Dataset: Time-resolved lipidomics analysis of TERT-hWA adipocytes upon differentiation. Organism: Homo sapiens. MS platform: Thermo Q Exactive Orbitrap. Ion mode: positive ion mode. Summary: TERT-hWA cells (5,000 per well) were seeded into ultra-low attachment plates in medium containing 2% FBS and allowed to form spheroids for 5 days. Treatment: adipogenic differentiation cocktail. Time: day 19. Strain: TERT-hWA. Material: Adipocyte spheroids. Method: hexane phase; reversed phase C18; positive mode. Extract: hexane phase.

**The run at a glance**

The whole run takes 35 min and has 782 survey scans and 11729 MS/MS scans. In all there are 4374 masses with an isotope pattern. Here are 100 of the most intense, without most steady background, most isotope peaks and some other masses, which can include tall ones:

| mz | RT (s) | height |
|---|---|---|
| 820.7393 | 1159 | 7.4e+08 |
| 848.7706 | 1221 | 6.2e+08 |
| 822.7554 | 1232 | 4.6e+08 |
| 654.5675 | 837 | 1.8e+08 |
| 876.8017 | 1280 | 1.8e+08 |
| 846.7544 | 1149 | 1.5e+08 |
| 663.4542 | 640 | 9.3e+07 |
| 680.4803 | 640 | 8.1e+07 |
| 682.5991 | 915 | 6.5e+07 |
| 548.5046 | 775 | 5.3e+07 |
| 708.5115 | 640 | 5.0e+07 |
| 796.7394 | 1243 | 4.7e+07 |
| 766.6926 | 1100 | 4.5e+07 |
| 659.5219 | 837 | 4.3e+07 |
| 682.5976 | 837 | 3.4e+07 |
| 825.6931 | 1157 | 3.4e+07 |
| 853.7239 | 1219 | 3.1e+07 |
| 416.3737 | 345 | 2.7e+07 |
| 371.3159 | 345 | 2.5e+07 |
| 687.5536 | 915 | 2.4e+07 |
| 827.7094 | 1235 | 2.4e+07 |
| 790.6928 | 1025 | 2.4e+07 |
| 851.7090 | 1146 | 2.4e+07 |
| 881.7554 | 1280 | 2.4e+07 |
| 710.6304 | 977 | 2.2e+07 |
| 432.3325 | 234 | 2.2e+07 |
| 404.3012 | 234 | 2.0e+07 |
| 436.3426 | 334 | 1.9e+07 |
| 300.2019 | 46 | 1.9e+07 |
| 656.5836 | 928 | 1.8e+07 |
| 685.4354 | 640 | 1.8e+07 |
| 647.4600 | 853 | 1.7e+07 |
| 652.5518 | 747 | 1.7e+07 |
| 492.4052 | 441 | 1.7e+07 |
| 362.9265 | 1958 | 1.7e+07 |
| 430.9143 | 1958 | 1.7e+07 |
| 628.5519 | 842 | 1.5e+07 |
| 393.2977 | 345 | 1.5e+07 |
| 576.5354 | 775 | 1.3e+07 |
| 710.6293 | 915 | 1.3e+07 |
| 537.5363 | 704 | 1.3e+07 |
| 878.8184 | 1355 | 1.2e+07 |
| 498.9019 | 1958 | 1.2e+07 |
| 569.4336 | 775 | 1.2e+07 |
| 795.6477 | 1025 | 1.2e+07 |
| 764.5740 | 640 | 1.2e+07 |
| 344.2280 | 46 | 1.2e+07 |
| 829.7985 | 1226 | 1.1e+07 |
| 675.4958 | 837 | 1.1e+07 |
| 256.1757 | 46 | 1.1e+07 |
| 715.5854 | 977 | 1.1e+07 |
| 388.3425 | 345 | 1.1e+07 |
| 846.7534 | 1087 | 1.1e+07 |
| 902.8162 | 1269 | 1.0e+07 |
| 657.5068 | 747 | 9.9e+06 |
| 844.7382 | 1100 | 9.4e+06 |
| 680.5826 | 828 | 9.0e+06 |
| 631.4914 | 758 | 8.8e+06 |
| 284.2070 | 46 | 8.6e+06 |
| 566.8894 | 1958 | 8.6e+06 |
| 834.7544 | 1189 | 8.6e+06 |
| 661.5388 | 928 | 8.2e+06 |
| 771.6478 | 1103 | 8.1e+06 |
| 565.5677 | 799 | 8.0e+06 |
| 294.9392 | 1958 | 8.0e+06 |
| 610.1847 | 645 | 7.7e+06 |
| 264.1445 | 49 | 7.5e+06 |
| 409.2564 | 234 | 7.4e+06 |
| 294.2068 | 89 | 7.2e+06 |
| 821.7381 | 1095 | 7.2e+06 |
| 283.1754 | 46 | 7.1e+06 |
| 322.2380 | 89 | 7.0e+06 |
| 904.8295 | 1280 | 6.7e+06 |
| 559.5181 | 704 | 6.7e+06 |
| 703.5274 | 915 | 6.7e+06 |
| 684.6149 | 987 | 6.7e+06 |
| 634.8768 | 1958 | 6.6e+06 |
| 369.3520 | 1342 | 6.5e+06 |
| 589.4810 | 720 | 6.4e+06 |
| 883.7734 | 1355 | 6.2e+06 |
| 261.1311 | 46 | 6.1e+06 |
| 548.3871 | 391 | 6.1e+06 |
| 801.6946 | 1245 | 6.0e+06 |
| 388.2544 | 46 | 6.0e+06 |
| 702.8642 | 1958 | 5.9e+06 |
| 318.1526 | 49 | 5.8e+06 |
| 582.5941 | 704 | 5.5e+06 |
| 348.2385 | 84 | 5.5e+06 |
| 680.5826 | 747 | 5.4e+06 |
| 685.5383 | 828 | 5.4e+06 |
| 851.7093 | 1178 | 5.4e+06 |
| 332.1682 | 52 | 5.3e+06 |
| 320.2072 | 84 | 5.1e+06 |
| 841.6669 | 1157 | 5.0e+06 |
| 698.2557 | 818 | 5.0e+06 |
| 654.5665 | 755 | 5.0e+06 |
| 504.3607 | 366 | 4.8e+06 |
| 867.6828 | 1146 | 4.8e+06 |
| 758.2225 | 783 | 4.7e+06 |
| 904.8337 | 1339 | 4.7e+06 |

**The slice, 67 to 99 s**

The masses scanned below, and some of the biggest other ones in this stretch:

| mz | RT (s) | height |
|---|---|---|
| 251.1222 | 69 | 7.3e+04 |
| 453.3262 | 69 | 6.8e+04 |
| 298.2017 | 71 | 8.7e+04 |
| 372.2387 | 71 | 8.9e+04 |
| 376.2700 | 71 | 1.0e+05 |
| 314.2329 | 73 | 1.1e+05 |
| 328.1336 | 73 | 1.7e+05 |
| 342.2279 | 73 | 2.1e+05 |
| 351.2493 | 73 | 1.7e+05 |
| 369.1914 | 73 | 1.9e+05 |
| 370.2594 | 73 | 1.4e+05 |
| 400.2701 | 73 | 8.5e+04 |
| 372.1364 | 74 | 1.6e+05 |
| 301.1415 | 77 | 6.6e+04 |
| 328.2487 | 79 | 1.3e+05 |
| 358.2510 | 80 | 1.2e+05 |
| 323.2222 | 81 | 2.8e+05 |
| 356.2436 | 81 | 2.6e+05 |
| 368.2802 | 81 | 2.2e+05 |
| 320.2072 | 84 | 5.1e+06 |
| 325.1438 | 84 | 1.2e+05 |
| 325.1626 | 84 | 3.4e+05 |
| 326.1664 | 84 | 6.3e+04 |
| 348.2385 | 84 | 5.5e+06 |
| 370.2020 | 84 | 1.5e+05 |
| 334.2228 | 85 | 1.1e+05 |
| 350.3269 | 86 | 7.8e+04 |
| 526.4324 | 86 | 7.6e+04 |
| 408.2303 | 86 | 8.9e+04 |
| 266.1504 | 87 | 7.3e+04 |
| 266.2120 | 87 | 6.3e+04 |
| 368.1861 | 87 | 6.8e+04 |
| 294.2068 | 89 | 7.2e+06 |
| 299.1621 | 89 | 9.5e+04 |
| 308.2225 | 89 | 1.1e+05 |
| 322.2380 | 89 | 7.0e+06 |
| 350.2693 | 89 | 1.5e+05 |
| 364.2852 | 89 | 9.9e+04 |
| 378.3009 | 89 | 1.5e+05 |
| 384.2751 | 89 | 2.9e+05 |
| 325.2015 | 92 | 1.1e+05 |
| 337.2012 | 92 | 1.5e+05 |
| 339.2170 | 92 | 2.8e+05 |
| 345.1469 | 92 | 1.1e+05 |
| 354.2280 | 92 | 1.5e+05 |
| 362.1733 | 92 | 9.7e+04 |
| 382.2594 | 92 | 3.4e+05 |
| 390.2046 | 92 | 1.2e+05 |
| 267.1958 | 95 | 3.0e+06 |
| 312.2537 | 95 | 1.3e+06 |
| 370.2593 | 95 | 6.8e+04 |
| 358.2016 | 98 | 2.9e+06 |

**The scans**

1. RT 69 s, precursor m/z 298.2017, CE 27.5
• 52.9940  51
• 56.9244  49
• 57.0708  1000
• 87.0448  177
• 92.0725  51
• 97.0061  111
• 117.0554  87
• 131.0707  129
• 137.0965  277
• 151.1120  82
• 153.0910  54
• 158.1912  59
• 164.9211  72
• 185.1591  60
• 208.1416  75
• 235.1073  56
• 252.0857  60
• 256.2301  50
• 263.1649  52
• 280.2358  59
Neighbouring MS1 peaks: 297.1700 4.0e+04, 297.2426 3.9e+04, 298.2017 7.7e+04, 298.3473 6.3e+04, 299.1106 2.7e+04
Ion C16H28NO4+, likely [M+NH4]+ of C16H24O4; structure open. Estimated probability 0.85. The spectrum may be mixed.
Peaks: m/z 57.0708 C4H9+; m/z 87.0448 C4H7O2+; m/z 117.0554 C5H9O3+; m/z 131.0707 C6H11O3+; m/z 137.0965 C9H13O+; m/z 151.1120 C10H15O+; m/z 153.0910 C9H13O2+; m/z 158.1912 C10H24N+; m/z 263.1649 C16H23O3+ (loss of H2O + NH3)

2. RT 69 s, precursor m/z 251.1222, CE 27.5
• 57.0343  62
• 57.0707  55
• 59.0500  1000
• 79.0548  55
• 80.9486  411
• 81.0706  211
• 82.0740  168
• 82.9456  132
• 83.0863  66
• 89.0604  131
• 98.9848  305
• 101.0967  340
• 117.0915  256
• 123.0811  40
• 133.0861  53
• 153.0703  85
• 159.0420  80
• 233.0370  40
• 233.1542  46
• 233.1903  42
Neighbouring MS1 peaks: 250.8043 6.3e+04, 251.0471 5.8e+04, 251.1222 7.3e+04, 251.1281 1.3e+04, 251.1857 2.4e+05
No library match. No confident formula. Small ions: 133.0861 C6H13O3+, 117.0915 C6H13O2+, 83.0863 C6H11+, 81.0706 C6H9+, 79.0548 C6H7+. The spectrum may be mixed.

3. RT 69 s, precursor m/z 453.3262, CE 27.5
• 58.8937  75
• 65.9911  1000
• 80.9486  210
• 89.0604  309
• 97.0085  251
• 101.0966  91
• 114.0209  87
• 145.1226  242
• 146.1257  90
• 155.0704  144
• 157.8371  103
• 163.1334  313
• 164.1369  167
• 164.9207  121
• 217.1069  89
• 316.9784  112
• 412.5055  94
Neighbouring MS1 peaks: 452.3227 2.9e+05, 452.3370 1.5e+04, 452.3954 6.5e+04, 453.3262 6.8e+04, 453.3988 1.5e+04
Ion formula C22H46NO8+; adduct and structure open. What was isolated is the M+1 isotope of that ion.

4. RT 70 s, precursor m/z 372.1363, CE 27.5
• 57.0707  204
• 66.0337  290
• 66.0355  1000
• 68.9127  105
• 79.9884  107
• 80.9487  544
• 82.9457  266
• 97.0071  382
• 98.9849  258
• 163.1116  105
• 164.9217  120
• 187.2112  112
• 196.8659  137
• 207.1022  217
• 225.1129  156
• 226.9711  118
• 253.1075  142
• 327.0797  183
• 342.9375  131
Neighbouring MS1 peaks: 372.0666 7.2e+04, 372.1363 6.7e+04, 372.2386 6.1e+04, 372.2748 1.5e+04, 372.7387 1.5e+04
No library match. No confident formula. Small ions: 66.0337 C4H4N+. The spectrum may be mixed.

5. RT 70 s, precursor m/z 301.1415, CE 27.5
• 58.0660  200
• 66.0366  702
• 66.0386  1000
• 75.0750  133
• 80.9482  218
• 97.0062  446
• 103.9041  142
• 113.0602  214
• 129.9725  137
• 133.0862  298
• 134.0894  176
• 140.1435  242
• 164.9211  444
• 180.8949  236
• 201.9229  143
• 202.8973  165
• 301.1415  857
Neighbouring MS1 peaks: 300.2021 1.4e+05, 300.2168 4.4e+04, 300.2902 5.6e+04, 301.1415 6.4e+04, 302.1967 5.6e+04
Ion formula probably C16H22NaO4+. A better scan would help confirm this. Much of the strong signal is not assigned to this ion. The spectrum may be mixed.

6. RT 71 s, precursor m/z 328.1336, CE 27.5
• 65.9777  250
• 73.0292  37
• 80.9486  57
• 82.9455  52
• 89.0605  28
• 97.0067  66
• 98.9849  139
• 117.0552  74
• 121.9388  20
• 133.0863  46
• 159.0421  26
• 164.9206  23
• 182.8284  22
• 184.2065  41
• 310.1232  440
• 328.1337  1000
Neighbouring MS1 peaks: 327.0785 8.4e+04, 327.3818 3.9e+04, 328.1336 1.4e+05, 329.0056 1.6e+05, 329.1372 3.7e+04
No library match. No confident formula. Mass differences fit H2O to 310.1232. Small ions: 133.0863 C6H13O3+, 117.0552 C5H9O3+, 89.0605 C4H9O2+, 73.0292 C3H5O2+. The spectrum may be mixed.

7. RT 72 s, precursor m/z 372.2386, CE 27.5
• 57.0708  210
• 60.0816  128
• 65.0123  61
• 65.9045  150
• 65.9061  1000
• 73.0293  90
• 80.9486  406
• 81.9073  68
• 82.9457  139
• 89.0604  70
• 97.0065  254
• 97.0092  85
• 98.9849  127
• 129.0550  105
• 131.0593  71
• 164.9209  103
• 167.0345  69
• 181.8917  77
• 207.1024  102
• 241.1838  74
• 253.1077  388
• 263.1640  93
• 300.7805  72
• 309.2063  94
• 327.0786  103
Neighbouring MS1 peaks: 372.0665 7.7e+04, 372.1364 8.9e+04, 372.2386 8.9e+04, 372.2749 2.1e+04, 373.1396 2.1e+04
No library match. No confident formula. Small ions: 129.0550 C6H9O3+, 89.0604 C4H9O2+, 73.0293 C3H5O2+. The spectrum may be mixed.

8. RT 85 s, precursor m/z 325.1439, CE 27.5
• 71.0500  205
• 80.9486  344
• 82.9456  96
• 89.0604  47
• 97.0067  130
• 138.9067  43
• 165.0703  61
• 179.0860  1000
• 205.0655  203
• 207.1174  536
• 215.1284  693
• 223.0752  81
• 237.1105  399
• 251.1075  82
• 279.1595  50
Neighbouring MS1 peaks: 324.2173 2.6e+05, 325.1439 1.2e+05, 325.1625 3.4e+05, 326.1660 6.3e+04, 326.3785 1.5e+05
Ion C20H21O4+, likely [M+H]+ of C20H20O4; structure open. Estimated probability 0.85. The spectrum may be mixed.
Peaks: m/z 71.0500 C4H7O+; m/z 165.0703 C13H9+; m/z 179.0860 C14H11+; m/z 205.0655 C15H9O+; m/z 207.1174 C16H15+; m/z 251.1075 C17H15O2+ (loss of C3H6O2)

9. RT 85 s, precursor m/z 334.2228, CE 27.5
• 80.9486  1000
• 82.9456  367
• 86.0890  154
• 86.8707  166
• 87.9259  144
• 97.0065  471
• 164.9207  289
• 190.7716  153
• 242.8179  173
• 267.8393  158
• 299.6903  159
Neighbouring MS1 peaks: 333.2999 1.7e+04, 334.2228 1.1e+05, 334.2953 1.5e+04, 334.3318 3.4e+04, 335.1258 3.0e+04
Ion formula C16H32NO6+; adduct and structure open. This ion alone may not settle the call. Much of the strong signal is not assigned to this ion.

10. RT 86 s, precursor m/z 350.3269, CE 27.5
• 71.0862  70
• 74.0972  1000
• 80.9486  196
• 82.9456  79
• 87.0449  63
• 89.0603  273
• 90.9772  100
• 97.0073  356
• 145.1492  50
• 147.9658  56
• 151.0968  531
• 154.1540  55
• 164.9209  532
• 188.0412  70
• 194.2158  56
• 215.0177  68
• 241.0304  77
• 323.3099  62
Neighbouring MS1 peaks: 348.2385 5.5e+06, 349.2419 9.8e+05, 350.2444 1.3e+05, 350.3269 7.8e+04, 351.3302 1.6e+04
Ion formula probably C19H44NO4+. Estimated probability 0.79. The spectrum may be mixed.
Peaks: m/z 71.0862 C5H11+; m/z 87.0449 C4H7O2+; m/z 151.0968 C6H15O4+

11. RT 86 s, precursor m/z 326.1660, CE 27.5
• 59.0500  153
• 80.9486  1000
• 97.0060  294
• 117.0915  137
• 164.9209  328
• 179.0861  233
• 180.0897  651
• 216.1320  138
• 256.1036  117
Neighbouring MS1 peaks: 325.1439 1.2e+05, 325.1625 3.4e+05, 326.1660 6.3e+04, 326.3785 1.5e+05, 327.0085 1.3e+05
Ion formula C15H26NaO6+; adduct and structure open. What was isolated is the M+1 isotope of that ion. The spectrum may be mixed.

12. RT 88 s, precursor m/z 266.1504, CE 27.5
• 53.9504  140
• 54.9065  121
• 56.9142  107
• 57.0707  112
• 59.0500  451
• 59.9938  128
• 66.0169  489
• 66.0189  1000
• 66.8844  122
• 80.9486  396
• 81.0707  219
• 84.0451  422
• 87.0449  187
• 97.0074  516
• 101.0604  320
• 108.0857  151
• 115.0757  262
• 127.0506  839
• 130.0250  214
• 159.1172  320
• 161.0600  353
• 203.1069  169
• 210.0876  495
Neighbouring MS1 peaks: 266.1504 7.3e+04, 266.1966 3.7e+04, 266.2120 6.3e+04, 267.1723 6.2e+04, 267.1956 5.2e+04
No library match. No confident formula. Mass differences fit C4H8 to 210.0876. Small ions: 159.1172 C12H15+, 127.0506 C5H7N2O2+, 115.0757 C6H11O2+, 101.0604 C5H9O2+, 87.0449 C4H7O2+, 84.0451 C4H6NO+, 81.0707 C6H9+, 57.0707 C4H9+. The spectrum may be mixed.

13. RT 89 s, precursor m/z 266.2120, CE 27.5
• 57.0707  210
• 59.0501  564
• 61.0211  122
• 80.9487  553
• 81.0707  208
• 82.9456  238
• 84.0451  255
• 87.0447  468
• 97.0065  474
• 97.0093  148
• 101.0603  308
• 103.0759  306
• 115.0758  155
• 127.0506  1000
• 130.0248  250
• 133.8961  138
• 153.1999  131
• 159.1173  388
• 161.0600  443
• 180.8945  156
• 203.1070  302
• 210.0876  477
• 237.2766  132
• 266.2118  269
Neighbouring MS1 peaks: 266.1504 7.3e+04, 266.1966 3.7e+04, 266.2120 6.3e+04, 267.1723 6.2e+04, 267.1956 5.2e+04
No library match. No confident formula. Small ions: 115.0758 C6H11O2+, 103.0759 C5H11O2+, 101.0603 C5H9O2+, 87.0447 C4H7O2+, 84.0451 C4H6NO+, 81.0707 C6H9+, 57.0707 C4H9+. The spectrum may be mixed.

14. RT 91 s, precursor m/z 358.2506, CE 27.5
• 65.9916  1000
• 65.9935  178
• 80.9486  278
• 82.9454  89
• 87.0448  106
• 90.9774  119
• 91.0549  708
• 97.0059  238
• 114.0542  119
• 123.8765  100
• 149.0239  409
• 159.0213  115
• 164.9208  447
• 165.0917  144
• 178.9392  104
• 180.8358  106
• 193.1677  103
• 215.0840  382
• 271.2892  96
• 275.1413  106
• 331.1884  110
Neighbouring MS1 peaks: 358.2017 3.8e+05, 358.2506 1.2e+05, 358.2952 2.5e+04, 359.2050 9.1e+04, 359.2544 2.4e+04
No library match. No confident formula. Small ions: 91.0549 C7H7+, 87.0448 C4H7O2+. The spectrum may be mixed.

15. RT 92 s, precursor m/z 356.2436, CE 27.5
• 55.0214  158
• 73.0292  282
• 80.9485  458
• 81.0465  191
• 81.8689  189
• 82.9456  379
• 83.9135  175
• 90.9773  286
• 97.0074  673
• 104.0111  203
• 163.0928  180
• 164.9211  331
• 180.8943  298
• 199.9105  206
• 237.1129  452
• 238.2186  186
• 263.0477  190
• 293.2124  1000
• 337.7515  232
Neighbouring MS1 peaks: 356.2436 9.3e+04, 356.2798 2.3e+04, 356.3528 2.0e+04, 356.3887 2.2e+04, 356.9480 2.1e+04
Ion formula probably C19H34NO5+.

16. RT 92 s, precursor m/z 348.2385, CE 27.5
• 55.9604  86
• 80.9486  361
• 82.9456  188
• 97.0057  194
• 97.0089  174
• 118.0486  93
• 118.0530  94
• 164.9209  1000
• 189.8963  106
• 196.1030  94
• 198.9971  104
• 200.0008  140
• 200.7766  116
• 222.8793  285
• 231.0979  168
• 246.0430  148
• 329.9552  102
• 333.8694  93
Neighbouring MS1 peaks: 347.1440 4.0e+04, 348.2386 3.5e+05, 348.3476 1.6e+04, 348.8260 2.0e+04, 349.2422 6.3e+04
Ion formula probably C17H34NO6+. The call may need more than this one scan. Much of the strong signal is not assigned to this ion.

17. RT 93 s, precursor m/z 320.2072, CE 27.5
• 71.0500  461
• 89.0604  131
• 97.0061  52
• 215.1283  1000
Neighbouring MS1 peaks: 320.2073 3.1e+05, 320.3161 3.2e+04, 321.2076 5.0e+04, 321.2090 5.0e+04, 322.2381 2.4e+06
[M+NH4]+ of C15H26O6, probably Tributyrin (C4:0), CCCC(=O)OCC(COC(=O)CCC)OC(=O)CCC. Estimated probability 0.79.
Candidates for C15H26O6 [M+NH4]+, with the chance of each: Tributyrin (C4:0), CCCC(=O)OCC(COC(=O)CCC)OC(=O)CCC (79%); 2,3-bis(2-methylpropanoyloxy)propyl 2-methylpropanoate, CC(C)C(=O)OCC(COC(=O)C(C)C)OC(=O)C(C)C (4%); not listed (17%)
Peaks: m/z 71.0500 C4H7O+ (piece *C(=O)CCC); m/z 89.0604 C4H9O2+ (piece *OC(=O)CCC); m/z 215.1283 C11H19O4+

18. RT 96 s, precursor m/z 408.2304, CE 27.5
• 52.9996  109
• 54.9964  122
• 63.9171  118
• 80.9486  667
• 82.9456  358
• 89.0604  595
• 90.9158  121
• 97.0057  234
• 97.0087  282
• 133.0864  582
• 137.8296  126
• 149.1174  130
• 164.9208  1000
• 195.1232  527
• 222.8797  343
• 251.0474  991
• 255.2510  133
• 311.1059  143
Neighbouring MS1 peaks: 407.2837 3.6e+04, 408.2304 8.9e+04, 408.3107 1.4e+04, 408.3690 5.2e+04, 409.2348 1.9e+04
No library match. No confident formula. Small ions: 149.1174 C7H17O3+, 133.0864 C6H13O3+, 89.0604 C4H9O2+. The spectrum may be mixed.

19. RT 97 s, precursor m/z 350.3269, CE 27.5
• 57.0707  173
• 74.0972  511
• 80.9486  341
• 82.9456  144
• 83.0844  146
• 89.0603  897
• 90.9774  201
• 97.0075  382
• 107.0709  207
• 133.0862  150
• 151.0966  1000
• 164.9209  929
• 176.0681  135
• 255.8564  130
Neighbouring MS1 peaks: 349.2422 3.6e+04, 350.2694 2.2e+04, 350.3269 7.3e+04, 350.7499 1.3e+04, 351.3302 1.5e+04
Ion formula probably C19H44NO4+. Estimated probability 0.79. The spectrum may be mixed.
Peaks: m/z 57.0707 C4H9+; m/z 107.0709 C4H11O3+; m/z 151.0966 C6H15O4+

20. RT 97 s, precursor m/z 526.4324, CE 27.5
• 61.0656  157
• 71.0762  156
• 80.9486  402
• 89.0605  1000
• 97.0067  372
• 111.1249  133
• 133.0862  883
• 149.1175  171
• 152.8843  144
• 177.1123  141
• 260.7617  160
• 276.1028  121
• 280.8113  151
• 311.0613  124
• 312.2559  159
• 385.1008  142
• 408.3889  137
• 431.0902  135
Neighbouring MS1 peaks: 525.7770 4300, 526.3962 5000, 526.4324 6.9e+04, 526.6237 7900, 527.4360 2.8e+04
Ion C27H60NO8+, likely [M+NH4]+ of C27H56O8; structure open. Estimated probability 0.86. Likely class: Organooxygen compounds. A better scan would help confirm this.
Candidates for C27H56O8 [M+NH4]+, with the chance of each: CCCCCCCCCCCCCOCCOCCOCCOCCOCCOCCOCCO (22%); CC(C)CCCCCCCCCCOCCOCCOCCOCCOCCOCCOCCO (6%); CCCCCCCCCCCC(C)OCCOCCOCCOCCOCCOCCOCCO (in silico) (3%); not listed (69%)
Peaks: m/z 61.0656 C3H9O+; m/z 149.1175 C7H17O3+

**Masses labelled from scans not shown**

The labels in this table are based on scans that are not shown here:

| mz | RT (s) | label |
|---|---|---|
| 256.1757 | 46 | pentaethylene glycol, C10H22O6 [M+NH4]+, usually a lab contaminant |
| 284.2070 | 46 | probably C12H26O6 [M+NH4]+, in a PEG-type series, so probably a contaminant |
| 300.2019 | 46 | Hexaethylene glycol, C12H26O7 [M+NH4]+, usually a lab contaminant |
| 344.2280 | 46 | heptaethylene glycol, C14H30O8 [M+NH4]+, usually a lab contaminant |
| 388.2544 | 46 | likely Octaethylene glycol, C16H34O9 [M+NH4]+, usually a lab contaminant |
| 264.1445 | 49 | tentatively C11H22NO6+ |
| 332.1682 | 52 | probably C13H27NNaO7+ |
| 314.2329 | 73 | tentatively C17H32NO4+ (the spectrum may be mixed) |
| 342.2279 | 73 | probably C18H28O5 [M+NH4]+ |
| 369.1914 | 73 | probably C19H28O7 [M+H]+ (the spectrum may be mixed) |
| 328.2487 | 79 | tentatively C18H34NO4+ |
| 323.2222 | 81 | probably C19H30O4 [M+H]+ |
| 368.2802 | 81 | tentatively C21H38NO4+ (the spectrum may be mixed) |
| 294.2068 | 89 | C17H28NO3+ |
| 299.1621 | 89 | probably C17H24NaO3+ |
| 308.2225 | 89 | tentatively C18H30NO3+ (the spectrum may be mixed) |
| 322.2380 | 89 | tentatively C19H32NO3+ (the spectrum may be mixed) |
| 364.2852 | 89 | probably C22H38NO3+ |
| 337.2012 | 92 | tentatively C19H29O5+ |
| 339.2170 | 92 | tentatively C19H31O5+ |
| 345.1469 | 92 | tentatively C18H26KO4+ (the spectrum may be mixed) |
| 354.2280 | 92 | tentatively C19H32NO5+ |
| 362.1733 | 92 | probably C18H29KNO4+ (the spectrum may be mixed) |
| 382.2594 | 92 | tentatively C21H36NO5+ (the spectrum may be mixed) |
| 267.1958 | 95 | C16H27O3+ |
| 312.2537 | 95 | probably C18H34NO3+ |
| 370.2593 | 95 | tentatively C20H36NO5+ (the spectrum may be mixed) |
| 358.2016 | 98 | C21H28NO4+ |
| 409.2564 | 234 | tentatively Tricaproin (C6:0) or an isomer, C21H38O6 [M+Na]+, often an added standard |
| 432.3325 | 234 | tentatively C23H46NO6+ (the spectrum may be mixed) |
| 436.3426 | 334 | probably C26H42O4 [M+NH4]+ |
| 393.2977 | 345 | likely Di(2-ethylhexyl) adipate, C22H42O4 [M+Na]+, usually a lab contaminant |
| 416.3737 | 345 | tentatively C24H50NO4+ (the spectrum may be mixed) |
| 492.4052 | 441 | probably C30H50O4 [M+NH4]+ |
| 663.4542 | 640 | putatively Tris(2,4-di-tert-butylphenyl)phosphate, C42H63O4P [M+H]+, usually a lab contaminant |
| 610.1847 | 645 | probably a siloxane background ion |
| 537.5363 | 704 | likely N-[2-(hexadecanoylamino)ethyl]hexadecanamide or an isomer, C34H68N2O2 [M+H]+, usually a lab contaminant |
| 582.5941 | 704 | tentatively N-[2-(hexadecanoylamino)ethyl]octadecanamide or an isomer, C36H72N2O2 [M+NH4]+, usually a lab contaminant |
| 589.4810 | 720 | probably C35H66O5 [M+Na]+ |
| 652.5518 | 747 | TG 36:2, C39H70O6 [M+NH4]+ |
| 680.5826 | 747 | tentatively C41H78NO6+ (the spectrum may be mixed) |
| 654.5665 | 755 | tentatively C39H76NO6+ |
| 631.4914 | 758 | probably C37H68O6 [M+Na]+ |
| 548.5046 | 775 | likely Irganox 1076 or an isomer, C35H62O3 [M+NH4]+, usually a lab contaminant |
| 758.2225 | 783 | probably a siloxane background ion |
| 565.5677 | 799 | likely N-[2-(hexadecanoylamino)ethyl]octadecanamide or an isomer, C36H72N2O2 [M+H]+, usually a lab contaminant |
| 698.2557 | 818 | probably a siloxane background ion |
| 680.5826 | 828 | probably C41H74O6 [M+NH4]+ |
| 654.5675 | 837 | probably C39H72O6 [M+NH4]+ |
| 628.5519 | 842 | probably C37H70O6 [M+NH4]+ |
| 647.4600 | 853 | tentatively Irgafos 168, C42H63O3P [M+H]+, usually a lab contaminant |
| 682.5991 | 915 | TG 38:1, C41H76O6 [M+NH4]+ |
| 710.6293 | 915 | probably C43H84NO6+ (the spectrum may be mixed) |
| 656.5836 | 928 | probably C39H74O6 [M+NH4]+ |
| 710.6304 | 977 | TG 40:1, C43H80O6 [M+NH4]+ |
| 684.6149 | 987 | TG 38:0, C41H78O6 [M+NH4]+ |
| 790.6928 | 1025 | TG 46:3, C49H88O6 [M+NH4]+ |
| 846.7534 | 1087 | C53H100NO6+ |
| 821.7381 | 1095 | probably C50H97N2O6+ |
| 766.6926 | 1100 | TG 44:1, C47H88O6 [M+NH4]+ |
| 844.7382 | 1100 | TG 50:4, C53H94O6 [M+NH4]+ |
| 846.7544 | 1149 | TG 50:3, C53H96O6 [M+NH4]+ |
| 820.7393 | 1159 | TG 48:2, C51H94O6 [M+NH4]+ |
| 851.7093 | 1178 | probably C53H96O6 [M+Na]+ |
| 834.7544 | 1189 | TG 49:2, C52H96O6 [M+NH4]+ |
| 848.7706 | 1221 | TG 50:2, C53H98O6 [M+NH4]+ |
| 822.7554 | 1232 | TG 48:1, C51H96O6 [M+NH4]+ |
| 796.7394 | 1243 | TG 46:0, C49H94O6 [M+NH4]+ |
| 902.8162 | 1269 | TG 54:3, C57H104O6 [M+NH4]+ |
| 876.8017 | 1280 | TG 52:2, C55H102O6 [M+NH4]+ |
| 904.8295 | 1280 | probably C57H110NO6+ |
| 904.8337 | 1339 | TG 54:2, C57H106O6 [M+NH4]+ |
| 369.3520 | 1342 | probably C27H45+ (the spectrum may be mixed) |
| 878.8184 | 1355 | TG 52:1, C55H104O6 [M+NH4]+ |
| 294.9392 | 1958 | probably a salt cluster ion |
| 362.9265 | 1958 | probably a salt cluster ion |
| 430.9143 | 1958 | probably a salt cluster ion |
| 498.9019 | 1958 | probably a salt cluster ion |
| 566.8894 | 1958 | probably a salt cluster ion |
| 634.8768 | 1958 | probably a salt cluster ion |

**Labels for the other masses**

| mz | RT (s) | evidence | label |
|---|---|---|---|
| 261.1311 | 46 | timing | probably [M+Na]+ of the molecule that gives 256.1757 (pentaethylene glycol), usually a lab contaminant |
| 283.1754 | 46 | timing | probably [M+H]+ of the molecule that gives 300.2019 (Hexaethylene glycol), usually a lab contaminant |
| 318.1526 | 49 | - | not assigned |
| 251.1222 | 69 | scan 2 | not assigned |
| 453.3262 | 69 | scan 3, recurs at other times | perhaps an isotope peak of C22H46NO8+ (perhaps background, or a peak's tail) |
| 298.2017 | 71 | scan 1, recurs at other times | probably C16H24O4 [M+NH4]+ (the spectrum may be mixed) (perhaps background, or a peak's tail) |
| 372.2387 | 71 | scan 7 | not assigned |
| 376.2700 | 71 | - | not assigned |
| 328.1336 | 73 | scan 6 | not assigned |
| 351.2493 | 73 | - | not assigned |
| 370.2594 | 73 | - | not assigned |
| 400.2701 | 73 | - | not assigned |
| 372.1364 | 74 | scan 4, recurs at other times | not assigned (perhaps background, or a peak's tail) |
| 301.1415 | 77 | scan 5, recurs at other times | tentatively C16H22NaO4+ (the spectrum may be mixed) (perhaps background, or a peak's tail) |
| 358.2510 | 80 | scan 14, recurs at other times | not assigned (perhaps background, or a peak's tail) |
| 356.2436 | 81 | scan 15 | tentatively C19H34NO5+ |
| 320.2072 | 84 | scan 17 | likely Tributyrin (C4:0), C15H26O6 [M+NH4]+ |
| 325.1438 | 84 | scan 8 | probably C20H20O4 [M+H]+ (the spectrum may be mixed) |
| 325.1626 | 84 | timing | probably [M+Na]+ of the molecule that gives 320.2072 (likely Tributyrin (C4:0)) |
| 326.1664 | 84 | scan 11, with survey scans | probably an isotope peak of 325.1626 |
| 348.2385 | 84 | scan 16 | tentatively C17H34NO6+ (the spectrum may be mixed) |
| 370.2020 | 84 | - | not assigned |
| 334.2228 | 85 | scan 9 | probably C16H32NO6+ (the spectrum may be mixed) |
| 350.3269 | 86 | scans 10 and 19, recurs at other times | tentatively C19H44NO4+ (the spectrum may be mixed) (perhaps background, or a peak's tail) |
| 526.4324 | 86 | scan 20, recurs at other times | probably C27H56O8 [M+NH4]+ (perhaps background, or a peak's tail) |
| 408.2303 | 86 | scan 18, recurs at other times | not assigned (perhaps background, or a peak's tail) |
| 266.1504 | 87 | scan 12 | not assigned |
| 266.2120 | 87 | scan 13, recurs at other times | not assigned (perhaps background, or a peak's tail) |
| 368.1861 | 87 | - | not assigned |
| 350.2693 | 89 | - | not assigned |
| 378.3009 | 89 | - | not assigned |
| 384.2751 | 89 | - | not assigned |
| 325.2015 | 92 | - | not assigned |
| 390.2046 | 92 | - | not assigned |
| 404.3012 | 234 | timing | probably [M+NH4]+ of the molecule that gives 409.2564 (tentatively Tricaproin (C6:0) or an isomer), often an added standard |
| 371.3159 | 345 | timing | probably [M+H]+ of the molecule that gives 393.2977 (likely Di(2-ethylhexyl) adipate), usually a lab contaminant |
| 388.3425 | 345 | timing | probably [M+NH4]+ of the molecule that gives 393.2977 (likely Di(2-ethylhexyl) adipate), usually a lab contaminant |
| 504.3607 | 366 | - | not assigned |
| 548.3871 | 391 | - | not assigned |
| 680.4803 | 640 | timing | probably [M+NH4]+ of the molecule that gives 663.4542 (putatively Tris(2,4-di-tert-butylphenyl)phosphate), usually a lab contaminant |
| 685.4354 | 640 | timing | probably [M+Na]+ of the molecule that gives 663.4542 (putatively Tris(2,4-di-tert-butylphenyl)phosphate), usually a lab contaminant |
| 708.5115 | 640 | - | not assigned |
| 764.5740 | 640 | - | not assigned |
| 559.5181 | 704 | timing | probably [M+Na]+ of the molecule that gives 537.5363 (likely N-[2-(hexadecanoylamino)ethyl]hexadecanamide or an isomer), usually a lab contaminant |
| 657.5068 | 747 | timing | probably [M+Na]+ of the molecule that gives 652.5518 (TG 36:2) |
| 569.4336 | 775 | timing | probably [M+K]+ of the molecule that gives 548.5046 (likely Irganox 1076 or an isomer), usually a lab contaminant |
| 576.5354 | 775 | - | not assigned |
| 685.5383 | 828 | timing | probably [M+Na]+ of the molecule that gives 680.5826 (C41H74O6) |
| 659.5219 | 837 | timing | probably [M+Na]+ of the molecule that gives 654.5675 (C39H72O6) |
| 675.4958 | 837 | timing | probably [M+K]+ of the molecule that gives 654.5675 (C39H72O6) |
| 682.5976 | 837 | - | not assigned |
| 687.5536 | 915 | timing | probably [M+Na]+ of the molecule that gives 682.5991 (TG 38:1) |
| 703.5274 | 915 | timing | probably [M+K]+ of the molecule that gives 682.5991 (TG 38:1) |
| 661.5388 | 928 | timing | probably [M+Na]+ of the molecule that gives 656.5836 (C39H74O6) |
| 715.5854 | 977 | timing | probably [M+Na]+ of the molecule that gives 710.6304 (TG 40:1) |
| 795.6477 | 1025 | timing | probably [M+Na]+ of the molecule that gives 790.6928 (TG 46:3) |
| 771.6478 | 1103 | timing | probably [M+Na]+ of the molecule that gives 766.6926 (TG 44:1) |
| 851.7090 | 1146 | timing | probably [M+Na]+ of the molecule that gives 846.7544 (TG 50:3) |
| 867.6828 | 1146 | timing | probably [M+K]+ of the molecule that gives 846.7544 (TG 50:3) |
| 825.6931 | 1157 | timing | probably [M+Na]+ of the molecule that gives 820.7393 (TG 48:2) |
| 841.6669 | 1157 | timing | probably [M+K]+ of the molecule that gives 820.7393 (TG 48:2) |
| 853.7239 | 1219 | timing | probably [M+Na]+ of the molecule that gives 848.7706 (TG 50:2) |
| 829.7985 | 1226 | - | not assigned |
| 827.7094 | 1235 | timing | probably [M+Na]+ of the molecule that gives 822.7554 (TG 48:1) |
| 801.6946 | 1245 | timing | probably [M+Na]+ of the molecule that gives 796.7394 (TG 46:0) |
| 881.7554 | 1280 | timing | probably [M+Na]+ of the molecule that gives 876.8017 (TG 52:2) |
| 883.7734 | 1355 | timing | probably [M+Na]+ of the molecule that gives 878.8184 (TG 52:1) |
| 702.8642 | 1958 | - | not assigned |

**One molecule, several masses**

- At 46 s, 2 masses probably come from one molecule, Hexaethylene glycol (C12H26O7), usually a lab contaminant: 300.2019 [M+NH4]+ and 283.1754 [M+H]+.
- At 46 s, 2 masses probably come from one molecule, pentaethylene glycol (C10H22O6), usually a lab contaminant: 256.1757 [M+NH4]+ and 261.1311 [M+Na]+.
- At 84 s, 2 masses probably come from one molecule, likely Tributyrin (C4:0) (C15H26O6): 320.2072 [M+NH4]+ and 325.1626 [M+Na]+.
- At 234 s, 2 masses probably come from one molecule, tentatively Tricaproin (C6:0) or an isomer (C21H38O6), often an added standard: 409.2564 [M+Na]+ and 404.3012 [M+NH4]+.
- At 345 s, 3 masses probably come from one molecule, likely Di(2-ethylhexyl) adipate (C22H42O4), usually a lab contaminant: 393.2977 [M+Na]+, 371.3159 [M+H]+ and 388.3425 [M+NH4]+.
- At 640 s, 3 masses probably come from one molecule, putatively Tris(2,4-di-tert-butylphenyl)phosphate (C42H63O4P), usually a lab contaminant: 663.4542 [M+H]+, 685.4354 [M+Na]+ and 680.4803 [M+NH4]+.
- At 704 s, 2 masses probably come from one molecule, likely N-[2-(hexadecanoylamino)ethyl]hexadecanamide or an isomer (C34H68N2O2), usually a lab contaminant: 537.5363 [M+H]+ and 559.5181 [M+Na]+.
- At 747 s, 2 masses probably come from one molecule, TG 36:2 (C39H70O6): 652.5518 [M+NH4]+ and 657.5068 [M+Na]+.
- At 775 s, 2 masses probably come from one molecule, likely Irganox 1076 or an isomer (C35H62O3), usually a lab contaminant: 548.5046 [M+NH4]+ and 569.4336 [M+K]+.
- At 828 s, 2 masses probably come from one molecule, C41H74O6: 680.5826 [M+NH4]+ and 685.5383 [M+Na]+.
- At 837 s, 3 masses probably come from one molecule, C39H72O6: 654.5675 [M+NH4]+, 659.5219 [M+Na]+ and 675.4958 [M+K]+.
- At 915 s, 3 masses probably come from one molecule, TG 38:1 (C41H76O6): 682.5991 [M+NH4]+, 687.5536 [M+Na]+ and 703.5274 [M+K]+.
- At 928 s, 2 masses probably come from one molecule, C39H74O6: 656.5836 [M+NH4]+ and 661.5388 [M+Na]+.
- At 977 s, 2 masses probably come from one molecule, TG 40:1 (C43H80O6): 710.6304 [M+NH4]+ and 715.5854 [M+Na]+.
- At 1025 s, 2 masses probably come from one molecule, TG 46:3 (C49H88O6): 790.6928 [M+NH4]+ and 795.6477 [M+Na]+.
- At 1100 s, 2 masses probably come from one molecule, TG 44:1 (C47H88O6): 766.6926 [M+NH4]+ and 771.6478 [M+Na]+.
- At 1149 s, 3 masses probably come from one molecule, TG 50:3 (C53H96O6): 846.7544 [M+NH4]+, 851.7090 [M+Na]+ and 867.6828 [M+K]+.
- At 1159 s, 3 masses probably come from one molecule, TG 48:2 (C51H94O6): 820.7393 [M+NH4]+, 825.6931 [M+Na]+ and 841.6669 [M+K]+.
- At 1221 s, 2 masses probably come from one molecule, TG 50:2 (C53H98O6): 848.7706 [M+NH4]+ and 853.7239 [M+Na]+.
- At 1232 s, 2 masses probably come from one molecule, TG 48:1 (C51H96O6): 822.7554 [M+NH4]+ and 827.7094 [M+Na]+.
- At 1243 s, 2 masses probably come from one molecule, TG 46:0 (C49H94O6): 796.7394 [M+NH4]+ and 801.6946 [M+Na]+.
- At 1280 s, 2 masses probably come from one molecule, TG 52:2 (C55H102O6): 876.8017 [M+NH4]+ and 881.7554 [M+Na]+.
- At 1355 s, 2 masses probably come from one molecule, TG 52:1 (C55H104O6): 878.8184 [M+NH4]+ and 883.7734 [M+Na]+.